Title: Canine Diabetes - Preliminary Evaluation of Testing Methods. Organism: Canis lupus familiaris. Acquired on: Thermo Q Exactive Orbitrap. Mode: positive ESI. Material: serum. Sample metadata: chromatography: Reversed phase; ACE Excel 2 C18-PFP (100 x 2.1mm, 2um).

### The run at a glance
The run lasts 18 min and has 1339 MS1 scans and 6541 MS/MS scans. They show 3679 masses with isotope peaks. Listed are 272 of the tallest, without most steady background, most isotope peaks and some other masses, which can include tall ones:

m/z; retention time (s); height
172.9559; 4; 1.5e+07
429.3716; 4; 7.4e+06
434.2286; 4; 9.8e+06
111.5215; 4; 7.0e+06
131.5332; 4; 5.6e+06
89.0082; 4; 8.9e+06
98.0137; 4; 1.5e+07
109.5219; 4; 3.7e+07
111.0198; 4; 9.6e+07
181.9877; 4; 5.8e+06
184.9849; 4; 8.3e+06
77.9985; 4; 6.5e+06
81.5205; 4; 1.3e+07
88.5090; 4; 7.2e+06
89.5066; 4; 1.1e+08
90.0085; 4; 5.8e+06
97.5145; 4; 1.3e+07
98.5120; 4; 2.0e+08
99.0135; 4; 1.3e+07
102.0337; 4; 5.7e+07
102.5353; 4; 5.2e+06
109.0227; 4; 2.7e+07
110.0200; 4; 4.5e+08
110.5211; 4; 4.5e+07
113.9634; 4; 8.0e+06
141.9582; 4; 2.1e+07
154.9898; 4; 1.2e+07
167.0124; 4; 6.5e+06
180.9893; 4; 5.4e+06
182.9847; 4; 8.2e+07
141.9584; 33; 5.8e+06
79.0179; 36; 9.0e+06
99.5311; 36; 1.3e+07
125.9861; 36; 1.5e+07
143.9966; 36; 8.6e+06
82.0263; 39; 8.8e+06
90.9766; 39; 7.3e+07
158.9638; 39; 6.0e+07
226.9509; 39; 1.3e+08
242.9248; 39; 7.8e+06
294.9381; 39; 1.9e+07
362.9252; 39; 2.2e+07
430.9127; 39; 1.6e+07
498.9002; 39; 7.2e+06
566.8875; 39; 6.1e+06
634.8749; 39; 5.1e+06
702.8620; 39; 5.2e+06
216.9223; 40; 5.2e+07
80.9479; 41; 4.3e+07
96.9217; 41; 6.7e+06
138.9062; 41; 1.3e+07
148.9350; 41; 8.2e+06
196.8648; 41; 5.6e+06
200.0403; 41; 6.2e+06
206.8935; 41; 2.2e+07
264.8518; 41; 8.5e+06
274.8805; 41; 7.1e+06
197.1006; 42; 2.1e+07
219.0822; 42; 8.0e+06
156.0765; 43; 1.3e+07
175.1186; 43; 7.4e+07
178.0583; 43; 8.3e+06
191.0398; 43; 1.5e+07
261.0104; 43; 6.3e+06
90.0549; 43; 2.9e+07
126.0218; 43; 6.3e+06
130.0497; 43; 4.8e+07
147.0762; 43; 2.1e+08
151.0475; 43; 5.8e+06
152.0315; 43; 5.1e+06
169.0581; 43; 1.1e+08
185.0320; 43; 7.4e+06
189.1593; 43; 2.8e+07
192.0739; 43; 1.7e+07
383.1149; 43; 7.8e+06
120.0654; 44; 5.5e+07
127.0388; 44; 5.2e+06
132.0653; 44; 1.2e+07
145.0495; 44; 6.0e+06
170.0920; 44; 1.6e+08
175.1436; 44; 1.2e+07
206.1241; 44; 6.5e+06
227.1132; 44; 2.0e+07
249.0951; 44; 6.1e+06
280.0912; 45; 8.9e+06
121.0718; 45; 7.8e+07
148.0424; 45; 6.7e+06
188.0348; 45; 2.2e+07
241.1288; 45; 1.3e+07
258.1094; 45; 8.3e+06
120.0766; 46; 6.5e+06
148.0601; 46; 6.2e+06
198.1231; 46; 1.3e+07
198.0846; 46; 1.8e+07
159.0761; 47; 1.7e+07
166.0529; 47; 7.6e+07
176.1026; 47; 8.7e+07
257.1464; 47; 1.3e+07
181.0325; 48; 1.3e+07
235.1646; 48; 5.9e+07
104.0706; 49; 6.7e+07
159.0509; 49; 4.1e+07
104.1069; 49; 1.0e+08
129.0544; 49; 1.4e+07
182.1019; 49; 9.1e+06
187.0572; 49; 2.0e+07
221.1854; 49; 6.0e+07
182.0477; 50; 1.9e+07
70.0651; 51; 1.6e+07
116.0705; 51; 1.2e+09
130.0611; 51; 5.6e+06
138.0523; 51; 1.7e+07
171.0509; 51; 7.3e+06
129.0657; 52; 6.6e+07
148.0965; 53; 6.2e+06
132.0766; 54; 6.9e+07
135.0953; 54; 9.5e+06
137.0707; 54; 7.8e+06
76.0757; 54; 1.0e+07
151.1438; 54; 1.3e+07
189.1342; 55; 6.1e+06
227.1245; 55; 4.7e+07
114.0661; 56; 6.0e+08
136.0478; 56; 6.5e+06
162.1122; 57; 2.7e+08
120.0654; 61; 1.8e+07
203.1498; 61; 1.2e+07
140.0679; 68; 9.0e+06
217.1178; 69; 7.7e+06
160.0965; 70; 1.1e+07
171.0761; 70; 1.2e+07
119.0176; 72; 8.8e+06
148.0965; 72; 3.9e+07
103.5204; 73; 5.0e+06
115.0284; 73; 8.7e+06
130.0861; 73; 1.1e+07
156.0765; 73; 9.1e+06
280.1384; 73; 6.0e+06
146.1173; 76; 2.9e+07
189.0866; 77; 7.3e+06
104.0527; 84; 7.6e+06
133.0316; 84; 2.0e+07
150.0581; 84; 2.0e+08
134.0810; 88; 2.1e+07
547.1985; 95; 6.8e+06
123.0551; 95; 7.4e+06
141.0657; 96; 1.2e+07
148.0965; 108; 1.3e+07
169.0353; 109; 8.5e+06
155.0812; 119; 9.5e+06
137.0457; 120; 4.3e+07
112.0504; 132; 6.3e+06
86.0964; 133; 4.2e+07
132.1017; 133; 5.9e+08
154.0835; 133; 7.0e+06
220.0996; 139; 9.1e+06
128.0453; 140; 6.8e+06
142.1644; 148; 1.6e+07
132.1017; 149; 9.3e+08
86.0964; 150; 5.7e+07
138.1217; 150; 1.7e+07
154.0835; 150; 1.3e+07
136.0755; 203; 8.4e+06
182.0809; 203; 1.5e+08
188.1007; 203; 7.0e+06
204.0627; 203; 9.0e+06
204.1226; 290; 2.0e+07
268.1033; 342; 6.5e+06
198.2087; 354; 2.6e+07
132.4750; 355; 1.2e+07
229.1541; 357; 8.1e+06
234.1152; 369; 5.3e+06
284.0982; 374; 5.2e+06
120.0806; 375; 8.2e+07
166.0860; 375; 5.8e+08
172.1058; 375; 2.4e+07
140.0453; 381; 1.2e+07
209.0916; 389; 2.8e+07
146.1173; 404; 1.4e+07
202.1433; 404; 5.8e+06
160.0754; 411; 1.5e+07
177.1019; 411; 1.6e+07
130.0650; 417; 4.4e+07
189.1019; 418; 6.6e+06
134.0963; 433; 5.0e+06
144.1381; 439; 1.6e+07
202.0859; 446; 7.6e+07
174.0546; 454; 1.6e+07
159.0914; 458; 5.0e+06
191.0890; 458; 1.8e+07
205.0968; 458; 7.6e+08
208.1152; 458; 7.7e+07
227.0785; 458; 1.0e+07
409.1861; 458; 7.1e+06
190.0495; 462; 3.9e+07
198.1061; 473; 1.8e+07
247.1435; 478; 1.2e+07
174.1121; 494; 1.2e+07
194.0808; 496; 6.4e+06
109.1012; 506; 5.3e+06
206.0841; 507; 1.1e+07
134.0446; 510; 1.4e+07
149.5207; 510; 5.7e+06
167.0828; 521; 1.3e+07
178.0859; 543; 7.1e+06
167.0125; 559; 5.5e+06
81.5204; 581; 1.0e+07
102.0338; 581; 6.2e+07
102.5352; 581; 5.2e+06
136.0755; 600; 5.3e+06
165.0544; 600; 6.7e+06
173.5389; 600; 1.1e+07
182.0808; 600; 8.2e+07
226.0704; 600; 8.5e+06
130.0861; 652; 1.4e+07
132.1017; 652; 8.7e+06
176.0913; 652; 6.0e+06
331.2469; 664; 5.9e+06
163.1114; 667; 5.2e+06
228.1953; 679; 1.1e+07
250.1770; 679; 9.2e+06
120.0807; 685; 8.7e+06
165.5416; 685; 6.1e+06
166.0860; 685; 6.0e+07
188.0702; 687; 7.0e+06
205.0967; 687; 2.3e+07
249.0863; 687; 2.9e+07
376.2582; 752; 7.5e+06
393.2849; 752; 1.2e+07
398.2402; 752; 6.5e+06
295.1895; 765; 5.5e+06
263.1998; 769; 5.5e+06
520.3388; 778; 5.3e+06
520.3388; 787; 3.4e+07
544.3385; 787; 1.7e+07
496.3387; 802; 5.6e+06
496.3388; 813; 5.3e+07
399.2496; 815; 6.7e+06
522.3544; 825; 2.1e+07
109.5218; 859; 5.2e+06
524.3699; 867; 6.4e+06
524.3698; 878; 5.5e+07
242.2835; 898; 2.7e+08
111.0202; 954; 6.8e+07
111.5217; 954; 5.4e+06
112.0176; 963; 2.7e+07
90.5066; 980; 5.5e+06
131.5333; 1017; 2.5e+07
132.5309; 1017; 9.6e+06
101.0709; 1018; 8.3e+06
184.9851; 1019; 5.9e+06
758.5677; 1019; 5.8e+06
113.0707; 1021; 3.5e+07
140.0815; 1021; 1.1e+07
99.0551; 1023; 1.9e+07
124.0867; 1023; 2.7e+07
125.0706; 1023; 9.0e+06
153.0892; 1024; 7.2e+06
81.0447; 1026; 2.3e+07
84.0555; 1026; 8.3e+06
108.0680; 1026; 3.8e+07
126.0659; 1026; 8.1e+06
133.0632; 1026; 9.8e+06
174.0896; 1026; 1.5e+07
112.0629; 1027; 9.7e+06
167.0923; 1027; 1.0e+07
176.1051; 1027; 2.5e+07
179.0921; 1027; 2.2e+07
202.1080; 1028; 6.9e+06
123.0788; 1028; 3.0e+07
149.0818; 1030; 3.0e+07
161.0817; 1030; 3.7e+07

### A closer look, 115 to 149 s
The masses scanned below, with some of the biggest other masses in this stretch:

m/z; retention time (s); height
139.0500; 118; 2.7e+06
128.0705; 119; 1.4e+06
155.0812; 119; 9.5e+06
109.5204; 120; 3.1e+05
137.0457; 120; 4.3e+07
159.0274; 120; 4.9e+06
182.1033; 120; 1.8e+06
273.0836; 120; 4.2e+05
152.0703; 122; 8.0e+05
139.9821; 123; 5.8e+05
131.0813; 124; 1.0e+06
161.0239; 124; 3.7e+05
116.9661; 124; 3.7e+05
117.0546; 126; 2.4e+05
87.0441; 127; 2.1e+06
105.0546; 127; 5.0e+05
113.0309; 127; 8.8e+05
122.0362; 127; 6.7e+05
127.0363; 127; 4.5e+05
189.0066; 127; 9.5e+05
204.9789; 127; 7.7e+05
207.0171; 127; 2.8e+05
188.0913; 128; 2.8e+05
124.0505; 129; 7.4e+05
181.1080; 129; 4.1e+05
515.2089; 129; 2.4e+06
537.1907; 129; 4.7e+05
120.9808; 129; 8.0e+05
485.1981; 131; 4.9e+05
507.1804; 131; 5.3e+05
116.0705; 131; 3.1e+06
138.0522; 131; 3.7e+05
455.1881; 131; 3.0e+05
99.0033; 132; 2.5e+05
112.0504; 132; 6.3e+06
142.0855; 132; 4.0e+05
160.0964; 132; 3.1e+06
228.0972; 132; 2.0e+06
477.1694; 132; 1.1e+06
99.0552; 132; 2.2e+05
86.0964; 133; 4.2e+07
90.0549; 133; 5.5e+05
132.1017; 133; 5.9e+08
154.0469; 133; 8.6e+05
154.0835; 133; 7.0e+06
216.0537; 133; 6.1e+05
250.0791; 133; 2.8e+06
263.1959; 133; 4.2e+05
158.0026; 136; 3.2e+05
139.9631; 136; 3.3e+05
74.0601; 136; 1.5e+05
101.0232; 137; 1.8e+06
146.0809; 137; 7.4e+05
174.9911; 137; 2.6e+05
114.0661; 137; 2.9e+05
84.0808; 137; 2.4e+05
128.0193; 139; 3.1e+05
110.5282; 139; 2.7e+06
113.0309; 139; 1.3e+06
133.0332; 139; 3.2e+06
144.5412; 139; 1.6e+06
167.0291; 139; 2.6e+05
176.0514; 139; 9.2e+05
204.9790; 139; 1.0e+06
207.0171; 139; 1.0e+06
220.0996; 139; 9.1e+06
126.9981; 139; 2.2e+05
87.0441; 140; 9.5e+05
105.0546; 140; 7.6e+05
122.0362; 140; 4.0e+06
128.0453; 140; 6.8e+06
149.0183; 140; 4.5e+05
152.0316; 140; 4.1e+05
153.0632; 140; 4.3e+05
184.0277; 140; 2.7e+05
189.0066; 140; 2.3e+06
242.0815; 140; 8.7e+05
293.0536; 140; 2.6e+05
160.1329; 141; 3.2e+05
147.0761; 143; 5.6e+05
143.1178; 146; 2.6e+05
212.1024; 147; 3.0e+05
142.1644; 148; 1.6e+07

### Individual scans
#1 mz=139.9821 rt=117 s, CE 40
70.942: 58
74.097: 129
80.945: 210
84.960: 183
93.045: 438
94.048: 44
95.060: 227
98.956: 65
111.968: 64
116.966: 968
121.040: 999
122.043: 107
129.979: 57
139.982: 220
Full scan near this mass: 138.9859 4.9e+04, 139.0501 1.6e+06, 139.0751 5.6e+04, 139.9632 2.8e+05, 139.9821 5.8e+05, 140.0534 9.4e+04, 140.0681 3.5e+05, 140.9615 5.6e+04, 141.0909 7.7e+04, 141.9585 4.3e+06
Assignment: Formula: undetermined. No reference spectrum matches. The spectrum may be mixed.

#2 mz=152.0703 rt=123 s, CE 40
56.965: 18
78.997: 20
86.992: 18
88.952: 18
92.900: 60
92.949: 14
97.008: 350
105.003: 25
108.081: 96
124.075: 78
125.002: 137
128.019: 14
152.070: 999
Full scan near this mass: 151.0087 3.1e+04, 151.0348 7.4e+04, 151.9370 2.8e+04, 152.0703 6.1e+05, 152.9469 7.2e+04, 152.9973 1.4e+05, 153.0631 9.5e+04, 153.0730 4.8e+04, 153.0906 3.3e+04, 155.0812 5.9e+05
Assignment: Ion formula C8H10NO2+; adduct and structure open.

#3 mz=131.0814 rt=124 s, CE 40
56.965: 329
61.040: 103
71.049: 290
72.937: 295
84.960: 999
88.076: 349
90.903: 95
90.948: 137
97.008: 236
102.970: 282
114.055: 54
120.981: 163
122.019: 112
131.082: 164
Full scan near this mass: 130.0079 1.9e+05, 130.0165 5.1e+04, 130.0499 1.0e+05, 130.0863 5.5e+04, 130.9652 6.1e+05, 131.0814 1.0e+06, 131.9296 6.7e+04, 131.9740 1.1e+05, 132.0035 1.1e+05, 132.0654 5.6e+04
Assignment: Ion formula C5H11N2O2+; adduct and structure open. This scan alone may not settle the call. Much of the strong signal is not assigned to this ion.

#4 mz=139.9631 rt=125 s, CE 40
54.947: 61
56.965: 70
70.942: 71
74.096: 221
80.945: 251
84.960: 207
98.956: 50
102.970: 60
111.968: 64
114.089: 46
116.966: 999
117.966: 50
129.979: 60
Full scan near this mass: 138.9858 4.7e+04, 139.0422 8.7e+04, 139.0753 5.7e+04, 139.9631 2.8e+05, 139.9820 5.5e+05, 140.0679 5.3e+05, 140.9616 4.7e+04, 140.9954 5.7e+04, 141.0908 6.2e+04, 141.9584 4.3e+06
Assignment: Reads as inorganic or metal-containing ion. Estimated probability 0.80. The spectrum may be mixed.

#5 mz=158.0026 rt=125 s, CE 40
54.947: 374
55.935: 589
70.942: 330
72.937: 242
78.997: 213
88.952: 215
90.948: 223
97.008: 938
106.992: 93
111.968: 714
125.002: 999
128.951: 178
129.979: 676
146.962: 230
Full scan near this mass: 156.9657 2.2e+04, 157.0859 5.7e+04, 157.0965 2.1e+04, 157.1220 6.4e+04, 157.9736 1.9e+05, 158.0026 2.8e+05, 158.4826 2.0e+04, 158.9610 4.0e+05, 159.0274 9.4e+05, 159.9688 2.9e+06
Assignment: Reads as inorganic or metal-containing ion. Estimated probability 0.80.

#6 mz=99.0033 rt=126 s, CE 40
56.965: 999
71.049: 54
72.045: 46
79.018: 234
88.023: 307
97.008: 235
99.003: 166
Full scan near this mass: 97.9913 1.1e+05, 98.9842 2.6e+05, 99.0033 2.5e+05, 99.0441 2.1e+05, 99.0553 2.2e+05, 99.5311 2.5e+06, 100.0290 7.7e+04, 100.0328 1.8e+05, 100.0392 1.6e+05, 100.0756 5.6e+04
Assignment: Formula: undetermined. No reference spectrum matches. The spectrum may be mixed.

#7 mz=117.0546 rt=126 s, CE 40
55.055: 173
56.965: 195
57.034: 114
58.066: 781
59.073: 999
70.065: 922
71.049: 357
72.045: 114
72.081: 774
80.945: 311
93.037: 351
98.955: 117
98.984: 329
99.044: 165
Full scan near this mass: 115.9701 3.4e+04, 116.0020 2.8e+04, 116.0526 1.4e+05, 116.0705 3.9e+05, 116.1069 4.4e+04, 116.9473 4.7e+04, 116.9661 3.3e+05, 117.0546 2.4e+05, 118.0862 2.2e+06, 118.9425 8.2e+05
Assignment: Mass differences fit CH2O2 to 71.049. Formula: undetermined. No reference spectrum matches. The spectrum may be mixed.

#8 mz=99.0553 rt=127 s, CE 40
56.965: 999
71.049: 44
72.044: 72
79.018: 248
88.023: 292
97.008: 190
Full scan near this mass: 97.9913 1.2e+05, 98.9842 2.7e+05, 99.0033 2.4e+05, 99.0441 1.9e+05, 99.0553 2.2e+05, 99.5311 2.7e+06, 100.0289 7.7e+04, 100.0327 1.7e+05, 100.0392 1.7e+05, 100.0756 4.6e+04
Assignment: Best ion formula, uncertain: C4H7N2O+. This spectrum alone may not be enough to confirm it. Much of the strong signal is not assigned to this ion. The spectrum may be mixed.

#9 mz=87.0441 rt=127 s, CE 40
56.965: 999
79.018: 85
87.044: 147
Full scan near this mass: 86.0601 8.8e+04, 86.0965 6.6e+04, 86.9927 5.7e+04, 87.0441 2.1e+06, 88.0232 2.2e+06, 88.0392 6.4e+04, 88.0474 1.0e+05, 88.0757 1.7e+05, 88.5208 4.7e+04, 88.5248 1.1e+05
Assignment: Best ion formula, uncertain: C4H7O2+. Much of the strong signal is not assigned to this ion.

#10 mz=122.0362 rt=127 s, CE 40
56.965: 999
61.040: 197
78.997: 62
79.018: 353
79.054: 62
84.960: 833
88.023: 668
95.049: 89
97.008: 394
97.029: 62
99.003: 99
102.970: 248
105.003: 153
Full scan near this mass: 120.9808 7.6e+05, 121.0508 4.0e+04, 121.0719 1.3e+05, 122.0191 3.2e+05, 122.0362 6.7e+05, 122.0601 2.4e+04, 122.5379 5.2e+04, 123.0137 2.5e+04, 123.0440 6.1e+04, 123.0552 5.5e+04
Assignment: Formula: undetermined. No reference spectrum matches.

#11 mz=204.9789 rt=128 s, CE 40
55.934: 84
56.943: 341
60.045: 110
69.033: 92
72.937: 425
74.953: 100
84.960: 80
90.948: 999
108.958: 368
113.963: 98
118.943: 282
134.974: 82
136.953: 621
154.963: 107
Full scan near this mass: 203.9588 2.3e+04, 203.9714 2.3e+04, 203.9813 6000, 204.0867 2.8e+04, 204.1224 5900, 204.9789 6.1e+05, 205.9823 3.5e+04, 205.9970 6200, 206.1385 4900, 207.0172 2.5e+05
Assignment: Reads as inorganic or metal-containing ion. Estimated probability 0.80.

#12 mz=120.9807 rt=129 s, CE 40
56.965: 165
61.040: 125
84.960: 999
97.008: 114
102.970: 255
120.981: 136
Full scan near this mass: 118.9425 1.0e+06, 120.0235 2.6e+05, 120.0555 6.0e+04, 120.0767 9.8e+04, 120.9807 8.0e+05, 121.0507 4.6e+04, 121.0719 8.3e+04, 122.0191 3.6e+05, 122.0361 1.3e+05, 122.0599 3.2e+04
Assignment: Reads as inorganic or metal-containing ion. Estimated probability 0.80.

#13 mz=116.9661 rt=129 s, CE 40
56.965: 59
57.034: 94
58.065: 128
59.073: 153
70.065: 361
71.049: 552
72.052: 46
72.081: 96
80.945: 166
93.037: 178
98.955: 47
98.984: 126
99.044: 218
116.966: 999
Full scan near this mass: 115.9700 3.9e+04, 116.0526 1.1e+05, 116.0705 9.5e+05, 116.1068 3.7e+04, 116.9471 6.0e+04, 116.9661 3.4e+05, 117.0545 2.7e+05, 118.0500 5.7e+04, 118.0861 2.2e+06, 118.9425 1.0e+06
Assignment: Mass differences fit 2 H2O to 80.945. Formula: undetermined. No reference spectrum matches. The spectrum may be mixed.

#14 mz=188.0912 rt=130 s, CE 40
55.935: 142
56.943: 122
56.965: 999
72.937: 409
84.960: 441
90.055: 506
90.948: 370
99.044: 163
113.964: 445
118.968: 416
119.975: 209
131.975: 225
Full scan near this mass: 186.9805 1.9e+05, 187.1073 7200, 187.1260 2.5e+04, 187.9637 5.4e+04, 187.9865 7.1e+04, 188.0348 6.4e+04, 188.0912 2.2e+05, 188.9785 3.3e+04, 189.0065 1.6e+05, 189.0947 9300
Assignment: Formula: undetermined. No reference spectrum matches.

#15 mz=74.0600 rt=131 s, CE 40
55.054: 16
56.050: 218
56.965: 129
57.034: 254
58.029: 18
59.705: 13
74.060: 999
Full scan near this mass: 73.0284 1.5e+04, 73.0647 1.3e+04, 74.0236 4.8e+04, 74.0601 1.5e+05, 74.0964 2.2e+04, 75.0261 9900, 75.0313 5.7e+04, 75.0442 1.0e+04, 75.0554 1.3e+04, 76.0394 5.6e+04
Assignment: C3H8NO+; most likely C3H7NO as [M+H]+. No structure assigned. Estimated probability 0.98.
Annotated peaks:
  74.060 = C3H8NO+ precursor
  58.029 = C2H4NO+ (loss of CH4)
  57.034 = C3H5O+ (loss of NH3)
  56.050 = C3H6N+ (loss of H2O)
Structure candidates for C3H7NO [M+H]+, most likely first:
  Aminoacetone, CC(=O)CN 43%
  Propanamide, CCC(N)=O 4%
  3-Aminopropanal, NCCC=O 3%
  none of these 50%

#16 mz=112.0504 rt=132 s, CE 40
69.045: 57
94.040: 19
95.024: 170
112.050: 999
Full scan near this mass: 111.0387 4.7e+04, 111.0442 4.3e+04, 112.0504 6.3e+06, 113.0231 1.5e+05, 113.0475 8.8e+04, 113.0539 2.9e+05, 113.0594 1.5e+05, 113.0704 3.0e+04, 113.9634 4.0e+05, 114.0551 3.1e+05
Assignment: Ion formula C4H6N3O+; adduct and structure open. May be an in-source fragment. Estimated probability 1.00.
Annotated peaks:
  112.050 = C4H6N3O+ precursor
  95.024 = C4H3N2O+ (loss of NH3)
  94.040 = C4H4N3+ (loss of H2O)
  69.045 = C3H5N2+ (loss of HNCO)

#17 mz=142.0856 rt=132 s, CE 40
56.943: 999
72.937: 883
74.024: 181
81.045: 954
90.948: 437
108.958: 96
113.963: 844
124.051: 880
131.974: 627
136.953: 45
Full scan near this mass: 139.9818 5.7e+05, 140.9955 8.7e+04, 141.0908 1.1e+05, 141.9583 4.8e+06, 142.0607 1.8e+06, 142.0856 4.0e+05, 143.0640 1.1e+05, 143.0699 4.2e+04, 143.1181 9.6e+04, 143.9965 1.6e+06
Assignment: Best ion formula, uncertain: C7H12NO2+. This ion alone may not settle the call. Much of the strong signal is not assigned to this ion. The spectrum may be mixed.

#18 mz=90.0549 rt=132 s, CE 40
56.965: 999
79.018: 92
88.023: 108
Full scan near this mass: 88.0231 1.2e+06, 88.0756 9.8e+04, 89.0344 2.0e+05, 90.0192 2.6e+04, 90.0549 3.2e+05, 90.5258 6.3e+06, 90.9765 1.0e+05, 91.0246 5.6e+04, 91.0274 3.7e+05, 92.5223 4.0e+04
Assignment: Best ion formula, uncertain: C3H8NO2+. Much of the strong signal is not assigned to this ion. The spectrum may be mixed.

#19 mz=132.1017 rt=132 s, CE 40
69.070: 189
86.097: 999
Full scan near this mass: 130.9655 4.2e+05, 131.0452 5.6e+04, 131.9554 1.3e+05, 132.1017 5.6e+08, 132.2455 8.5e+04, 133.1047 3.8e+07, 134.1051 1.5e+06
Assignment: [M+H]+ of C6H13NO2; probably Isoleucine, CCC(C)C(N)C(=O)O or a near isomer. Estimated probability 0.83. Likely class: Carboxylic acids and derivatives.
Annotated peaks:
  86.097 = C5H12N+ (loss of CH2O2)
  69.070 = C5H9+ (loss of CH5NO2)

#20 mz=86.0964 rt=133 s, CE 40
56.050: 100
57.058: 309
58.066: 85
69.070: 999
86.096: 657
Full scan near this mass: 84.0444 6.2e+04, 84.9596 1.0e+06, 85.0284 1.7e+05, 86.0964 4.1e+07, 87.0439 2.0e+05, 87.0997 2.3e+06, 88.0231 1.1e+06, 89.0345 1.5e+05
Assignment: Comes out with scan 19, whose fragments include this mass, so it may be a piece formed before the scan. Without that clue: Ion formula C5H12N+; adduct and structure open. Estimated probability 1.00.
Annotated peaks:
  86.096 = C5H12N+ precursor
  69.070 = C5H9+ (loss of NH3)
  58.066 = C3H8N+ (loss of C2H4)
  56.050 = C3H6N+ (loss of C2H6)

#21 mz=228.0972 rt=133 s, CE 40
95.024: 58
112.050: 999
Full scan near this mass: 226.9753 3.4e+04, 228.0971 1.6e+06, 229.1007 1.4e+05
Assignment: Tentatively Deoxycytidine, N=c1ccn(C2CC(O)C(CO)O2)c(O)n1 (C9H13N3O4, [M+H]+). Estimated probability 0.51.
Annotated peaks:
  112.050 = C4H6N3O+
  95.024 = C4H3N2O+
Structure candidates for C9H13N3O4 [M+H]+, most likely first:
  Deoxycytidine, N=c1ccn(C2CC(O)C(CO)O2)c(O)n1 51%
  CC1OC(n2ccc(N)nc2=O)C(O)C1O 3%
  none of these 46%

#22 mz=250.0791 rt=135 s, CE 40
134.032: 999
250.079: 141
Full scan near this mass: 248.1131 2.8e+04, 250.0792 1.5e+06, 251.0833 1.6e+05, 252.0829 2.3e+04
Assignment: Elutes with scan 21, and together they fit one molecule, C9H13N3O4, as [M+H]+ there and [M+Na]+ here. That would make the ion C9H13N3NaO4+.
Annotated peaks:
  250.079 = C9H13N3NaO4+ precursor
  134.032 = C4H5N3NaO+
Structure candidates for C9H13N3O4 [M+Na]+, most likely first:
  Deoxycytidine, N=c1ccn(C2CC(O)C(CO)O2)c(O)n1 27%
  none of these 73%

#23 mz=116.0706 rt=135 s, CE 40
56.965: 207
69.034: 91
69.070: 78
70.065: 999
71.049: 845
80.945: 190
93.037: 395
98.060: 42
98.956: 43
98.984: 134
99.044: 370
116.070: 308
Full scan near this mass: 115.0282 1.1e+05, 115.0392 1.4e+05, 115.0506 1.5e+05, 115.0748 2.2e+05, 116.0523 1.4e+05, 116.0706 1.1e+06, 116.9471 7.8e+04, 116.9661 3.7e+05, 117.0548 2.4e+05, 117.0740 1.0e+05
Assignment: Best ion formula, uncertain: C5H10NO2+. Estimated probability 0.66.
Annotated peaks:
  116.070 = C5H10NO2+ precursor
  99.044 = C5H7O2+ (loss of NH3)
  98.060 = C5H8NO+ (loss of H2O)
  71.049 = C4H7O+ (loss of CH3NO)
  70.065 = C4H8N+ (loss of CH2O2)
  69.034 = C4H5O+ (loss of CH5NO)

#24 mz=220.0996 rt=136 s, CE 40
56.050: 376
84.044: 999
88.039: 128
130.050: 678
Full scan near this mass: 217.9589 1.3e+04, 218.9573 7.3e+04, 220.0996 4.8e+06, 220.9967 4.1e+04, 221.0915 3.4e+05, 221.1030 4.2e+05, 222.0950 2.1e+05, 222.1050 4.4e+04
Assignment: Ion formula C9H18NO3S+; adduct and structure open. Estimated probability 1.00. Likely class: Carboxylic acids and derivatives.
Annotated peaks:
  130.050 = C5H8NO3+ (loss of C4H10S)
  88.039 = C3H6NO2+
  84.044 = C4H6NO+
  56.050 = C3H6N+
Structure candidates, most likely first:
  CCC[S+](C)CC(NC(C)=O)C(=O)O as [M]+ (in silico) 9%
  2-acetamido-3-butan-2-ylsulfanylpropanoic acid, CCC(C)SCC(NC(C)=O)C(=O)O as [M+H]+ 6%
  2-acetamido-3-butylsulfanylpropanoic acid, CCCCSCC(NC(C)=O)C(=O)O as [M+H]+ 5%
  CC[S+](CC)CC(NC(C)=O)C(=O)O as [M]+ (in silico) 4%
  none of these 76%

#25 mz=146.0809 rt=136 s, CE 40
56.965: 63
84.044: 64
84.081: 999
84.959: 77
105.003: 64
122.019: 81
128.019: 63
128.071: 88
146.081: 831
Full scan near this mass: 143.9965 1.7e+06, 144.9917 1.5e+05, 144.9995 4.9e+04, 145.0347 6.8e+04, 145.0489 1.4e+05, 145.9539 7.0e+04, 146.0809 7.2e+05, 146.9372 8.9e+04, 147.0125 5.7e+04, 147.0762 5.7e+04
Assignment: Ion formula C6H12NO3+; adduct and structure open. Estimated probability 0.99.
Annotated peaks:
  146.081 = C6H12NO3+ precursor
  128.071 = C6H10NO2+ (loss of H2O)
  84.081 = C5H10N+ (loss of CH2O3)
  84.044 = C4H6NO+ (loss of C2H6O2)

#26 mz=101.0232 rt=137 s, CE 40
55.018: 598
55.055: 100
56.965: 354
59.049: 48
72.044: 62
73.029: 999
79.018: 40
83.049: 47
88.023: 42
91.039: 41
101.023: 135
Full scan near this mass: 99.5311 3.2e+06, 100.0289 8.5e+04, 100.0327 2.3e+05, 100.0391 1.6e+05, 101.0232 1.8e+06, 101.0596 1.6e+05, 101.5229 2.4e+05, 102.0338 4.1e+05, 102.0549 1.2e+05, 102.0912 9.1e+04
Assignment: Ion formula C4H5O3+; adduct and structure open. Estimated probability 1.00.
Annotated peaks:
  101.023 = C4H5O3+ precursor
  73.029 = C3H5O2+ (loss of CO)
  55.018 = C3H3O+ (loss of CH2O2)

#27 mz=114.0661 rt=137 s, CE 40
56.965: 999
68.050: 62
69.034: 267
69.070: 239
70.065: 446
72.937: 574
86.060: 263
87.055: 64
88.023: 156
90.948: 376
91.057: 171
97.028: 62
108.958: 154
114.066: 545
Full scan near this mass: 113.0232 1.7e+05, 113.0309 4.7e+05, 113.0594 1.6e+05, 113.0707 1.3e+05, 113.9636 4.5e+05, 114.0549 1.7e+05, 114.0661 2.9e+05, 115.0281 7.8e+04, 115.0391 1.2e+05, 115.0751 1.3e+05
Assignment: Best ion formula, uncertain: C4H8N3O+. This spectrum alone may not be enough to confirm it. Much of the strong signal is not assigned to this ion. The spectrum may be mixed.

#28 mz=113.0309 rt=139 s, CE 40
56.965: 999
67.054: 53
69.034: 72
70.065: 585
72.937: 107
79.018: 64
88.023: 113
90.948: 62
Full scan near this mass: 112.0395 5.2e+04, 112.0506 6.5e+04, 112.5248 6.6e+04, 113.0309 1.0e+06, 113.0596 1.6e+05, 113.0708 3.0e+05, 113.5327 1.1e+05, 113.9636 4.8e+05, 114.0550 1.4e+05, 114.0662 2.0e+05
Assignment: Formula: undetermined. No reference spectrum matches.

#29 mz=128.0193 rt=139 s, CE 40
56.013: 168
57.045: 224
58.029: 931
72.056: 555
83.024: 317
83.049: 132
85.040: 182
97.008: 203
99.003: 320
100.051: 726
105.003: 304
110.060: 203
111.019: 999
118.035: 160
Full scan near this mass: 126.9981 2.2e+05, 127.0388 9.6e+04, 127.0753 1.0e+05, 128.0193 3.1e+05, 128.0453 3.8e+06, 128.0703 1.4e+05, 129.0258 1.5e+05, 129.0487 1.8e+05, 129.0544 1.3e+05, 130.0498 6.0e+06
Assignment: Formula: undetermined. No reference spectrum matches. The spectrum may be mixed.

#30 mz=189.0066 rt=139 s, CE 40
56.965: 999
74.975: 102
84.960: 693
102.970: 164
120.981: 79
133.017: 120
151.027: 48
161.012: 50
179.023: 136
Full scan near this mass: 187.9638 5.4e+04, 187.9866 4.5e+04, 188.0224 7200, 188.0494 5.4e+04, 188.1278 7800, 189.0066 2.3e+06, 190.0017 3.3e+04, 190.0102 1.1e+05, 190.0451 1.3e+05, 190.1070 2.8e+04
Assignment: Reads as calcium adduct ion (CaC5H9O5+). Estimated probability 0.65.

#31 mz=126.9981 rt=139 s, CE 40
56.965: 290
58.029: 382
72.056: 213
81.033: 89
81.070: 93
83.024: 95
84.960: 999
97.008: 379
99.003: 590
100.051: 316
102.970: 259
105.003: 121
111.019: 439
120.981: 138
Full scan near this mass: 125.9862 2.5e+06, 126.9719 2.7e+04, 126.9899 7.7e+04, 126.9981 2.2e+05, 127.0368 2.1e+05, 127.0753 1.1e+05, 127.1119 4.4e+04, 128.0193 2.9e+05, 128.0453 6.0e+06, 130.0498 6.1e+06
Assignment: Mass differences fit CO to 99.003. Formula: undetermined. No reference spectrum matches. The spectrum may be mixed.

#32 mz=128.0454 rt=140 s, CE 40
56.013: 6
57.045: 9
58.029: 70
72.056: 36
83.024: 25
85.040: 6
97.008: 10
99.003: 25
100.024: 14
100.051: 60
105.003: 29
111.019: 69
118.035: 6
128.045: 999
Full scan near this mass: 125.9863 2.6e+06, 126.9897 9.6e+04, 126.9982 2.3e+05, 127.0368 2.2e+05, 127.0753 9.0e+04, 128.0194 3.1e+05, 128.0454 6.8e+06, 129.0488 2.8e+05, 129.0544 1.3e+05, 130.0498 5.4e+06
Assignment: Ion formula C4H6N3O2+; adduct and structure open. Estimated probability 1.00. Likely class: Diazines.
Annotated peaks:
  128.045 = C4H6N3O2+ precursor
  111.019 = C4H3N2O2+ (loss of NH3)
  100.051 = C3H6N3O+ (loss of CO)
  85.040 = C3H5N2O+ (loss of HNCO)
  83.024 = C3H3N2O+ (loss of CH3NO)
  58.029 = C2H4NO+ (loss of C2H2N2O)
  57.045 = C2H5N2+ (loss of C2HNO2)
  56.013 = C2H2NO+ (loss of C2H4N2O)

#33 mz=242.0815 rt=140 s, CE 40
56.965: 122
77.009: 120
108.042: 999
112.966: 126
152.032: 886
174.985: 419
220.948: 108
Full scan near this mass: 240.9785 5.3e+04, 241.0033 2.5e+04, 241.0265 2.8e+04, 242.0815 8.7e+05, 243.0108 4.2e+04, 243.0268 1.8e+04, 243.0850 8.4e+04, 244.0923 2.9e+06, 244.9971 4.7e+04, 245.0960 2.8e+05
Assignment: Ion formula C9H17NNaO3S+; adduct and structure open. This ion alone may not settle the call. Estimated probability 0.98.
Annotated peaks:
  152.032 = C5H7NNaO3+ (loss of C4H10S)
  112.966 = C2H2NaO2S+
  108.042 = C4H7NNaO+

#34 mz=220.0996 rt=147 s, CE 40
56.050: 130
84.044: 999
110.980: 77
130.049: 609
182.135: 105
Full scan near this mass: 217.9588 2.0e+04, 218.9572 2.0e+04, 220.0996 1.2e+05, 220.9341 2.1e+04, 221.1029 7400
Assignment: Ion formula C9H18NO3S+; adduct and structure open. Estimated probability 1.00. Likely class: Carboxylic acids and derivatives.
Annotated peaks:
  130.049 = C5H8NO3+ (loss of C4H10S)
  84.044 = C4H6NO+
  56.050 = C3H6N+
Structure candidates, most likely first:
  CCC[S+](C)CC(NC(C)=O)C(=O)O as [M]+ (in silico) 9%
  2-acetamido-3-butan-2-ylsulfanylpropanoic acid, CCC(C)SCC(NC(C)=O)C(=O)O as [M+H]+ 6%
  2-acetamido-3-butylsulfanylpropanoic acid, CCCCSCC(NC(C)=O)C(=O)O as [M+H]+ 5%
  CC[S+](CC)CC(NC(C)=O)C(=O)O as [M]+ (in silico) 4%
  none of these 76%

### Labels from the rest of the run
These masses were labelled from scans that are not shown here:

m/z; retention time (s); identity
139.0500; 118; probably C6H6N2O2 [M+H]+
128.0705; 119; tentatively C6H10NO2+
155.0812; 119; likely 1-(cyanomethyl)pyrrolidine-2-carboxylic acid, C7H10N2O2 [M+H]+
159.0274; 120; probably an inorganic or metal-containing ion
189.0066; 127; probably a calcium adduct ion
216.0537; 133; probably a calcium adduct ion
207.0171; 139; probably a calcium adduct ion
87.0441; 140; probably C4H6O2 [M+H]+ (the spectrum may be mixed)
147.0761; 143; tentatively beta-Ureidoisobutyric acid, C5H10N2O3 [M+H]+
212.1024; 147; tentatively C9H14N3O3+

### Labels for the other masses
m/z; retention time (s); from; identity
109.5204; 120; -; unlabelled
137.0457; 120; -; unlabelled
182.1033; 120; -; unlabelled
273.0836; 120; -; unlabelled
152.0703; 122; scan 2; probably C8H10NO2+
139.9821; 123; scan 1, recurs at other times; unlabelled (perhaps background, or a peak's tail)
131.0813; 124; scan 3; probably C5H11N2O2+ (the spectrum may be mixed)
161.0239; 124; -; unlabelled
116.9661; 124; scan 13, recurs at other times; unlabelled (perhaps background, or a peak's tail)
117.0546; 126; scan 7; unlabelled
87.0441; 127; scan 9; tentatively C4H7O2+ (the spectrum may be mixed)
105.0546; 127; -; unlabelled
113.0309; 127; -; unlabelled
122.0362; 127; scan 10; unlabelled
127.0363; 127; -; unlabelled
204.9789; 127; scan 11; probably an inorganic or metal-containing ion
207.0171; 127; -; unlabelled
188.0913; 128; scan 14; unlabelled
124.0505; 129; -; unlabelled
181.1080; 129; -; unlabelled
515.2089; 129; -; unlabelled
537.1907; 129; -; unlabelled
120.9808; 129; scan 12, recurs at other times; probably an inorganic or metal-containing ion (perhaps background, or a peak's tail)
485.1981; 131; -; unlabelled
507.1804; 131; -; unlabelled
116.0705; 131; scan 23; tentatively C5H10NO2+
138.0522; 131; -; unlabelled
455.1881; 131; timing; probably [2M+H]+ of the molecule that gives 228.0972 (tentatively Deoxycytidine)
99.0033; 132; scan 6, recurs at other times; unlabelled (perhaps background, or a peak's tail)
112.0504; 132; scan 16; C4H6N3O+
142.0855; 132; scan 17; tentatively C7H12NO2+ (the spectrum may be mixed)
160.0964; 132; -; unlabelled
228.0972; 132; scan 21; tentatively Deoxycytidine, C9H13N3O4 [M+H]+
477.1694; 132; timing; probably [2M+Na]+ of the molecule that gives 228.0972 (tentatively Deoxycytidine)
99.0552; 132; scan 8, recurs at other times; tentatively C4H7N2O+ (the spectrum may be mixed) (perhaps background, or a peak's tail)
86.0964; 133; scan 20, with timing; C5H12N+, probably an in-source fragment of the molecule that gives 132.1017 (likely Isoleucine or an isomer)
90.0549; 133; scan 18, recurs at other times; tentatively C3H8NO2+ (the spectrum may be mixed) (perhaps background, or a peak's tail)
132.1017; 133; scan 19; likely Isoleucine or an isomer, C6H13NO2 [M+H]+
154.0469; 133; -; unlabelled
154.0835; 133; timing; probably [M+Na]+ of the molecule that gives 132.1017 (likely Isoleucine or an isomer)
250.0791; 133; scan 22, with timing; probably [M+Na]+ of the molecule that gives 228.0972 (tentatively Deoxycytidine)
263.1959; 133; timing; probably [2M+H]+ of the molecule that gives 132.1017 (likely Isoleucine or an isomer)
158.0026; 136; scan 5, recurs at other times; probably an inorganic or metal-containing ion (perhaps background, or a peak's tail)
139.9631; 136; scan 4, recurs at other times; probably an inorganic or metal-containing ion (perhaps background, or a peak's tail)
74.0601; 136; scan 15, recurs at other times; probably C3H7NO [M+H]+ (perhaps background, or a peak's tail)
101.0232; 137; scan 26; C4H5O3+
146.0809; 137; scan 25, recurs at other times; C6H12NO3+ (perhaps background, or a peak's tail)
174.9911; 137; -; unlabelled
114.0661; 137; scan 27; tentatively C4H8N3O+ (the spectrum may be mixed)
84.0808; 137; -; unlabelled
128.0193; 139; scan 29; unlabelled
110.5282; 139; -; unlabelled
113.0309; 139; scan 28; unlabelled
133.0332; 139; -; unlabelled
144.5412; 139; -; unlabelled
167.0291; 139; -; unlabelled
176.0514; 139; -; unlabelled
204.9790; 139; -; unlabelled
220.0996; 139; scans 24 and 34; C9H18NO3S+
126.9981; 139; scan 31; unlabelled
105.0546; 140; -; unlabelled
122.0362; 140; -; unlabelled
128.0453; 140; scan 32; C4H6N3O2+
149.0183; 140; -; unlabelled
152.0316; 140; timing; probably an in-source fragment of the molecule that gives 242.0815 (C9H17NNaO3S+)
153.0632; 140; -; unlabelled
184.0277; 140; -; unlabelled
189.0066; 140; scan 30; probably a calcium adduct ion
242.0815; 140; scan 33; probably C9H17NNaO3S+
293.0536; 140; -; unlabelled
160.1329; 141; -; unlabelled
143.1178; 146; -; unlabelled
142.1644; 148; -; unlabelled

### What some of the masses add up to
- At 132 s, 4 masses probably come from one molecule, tentatively Deoxycytidine (C9H13N3O4): 228.0972 [M+H]+, 250.0791 [M+Na]+, 455.1881 [2M+H]+ and 477.1694 [2M+Na]+.
- At 133 s, 4 masses probably come from one molecule, likely Isoleucine or an isomer (C6H13NO2): 132.1017 [M+H]+, 154.0835 [M+Na]+, 263.1959 [2M+H]+ and 86.0964 fragment.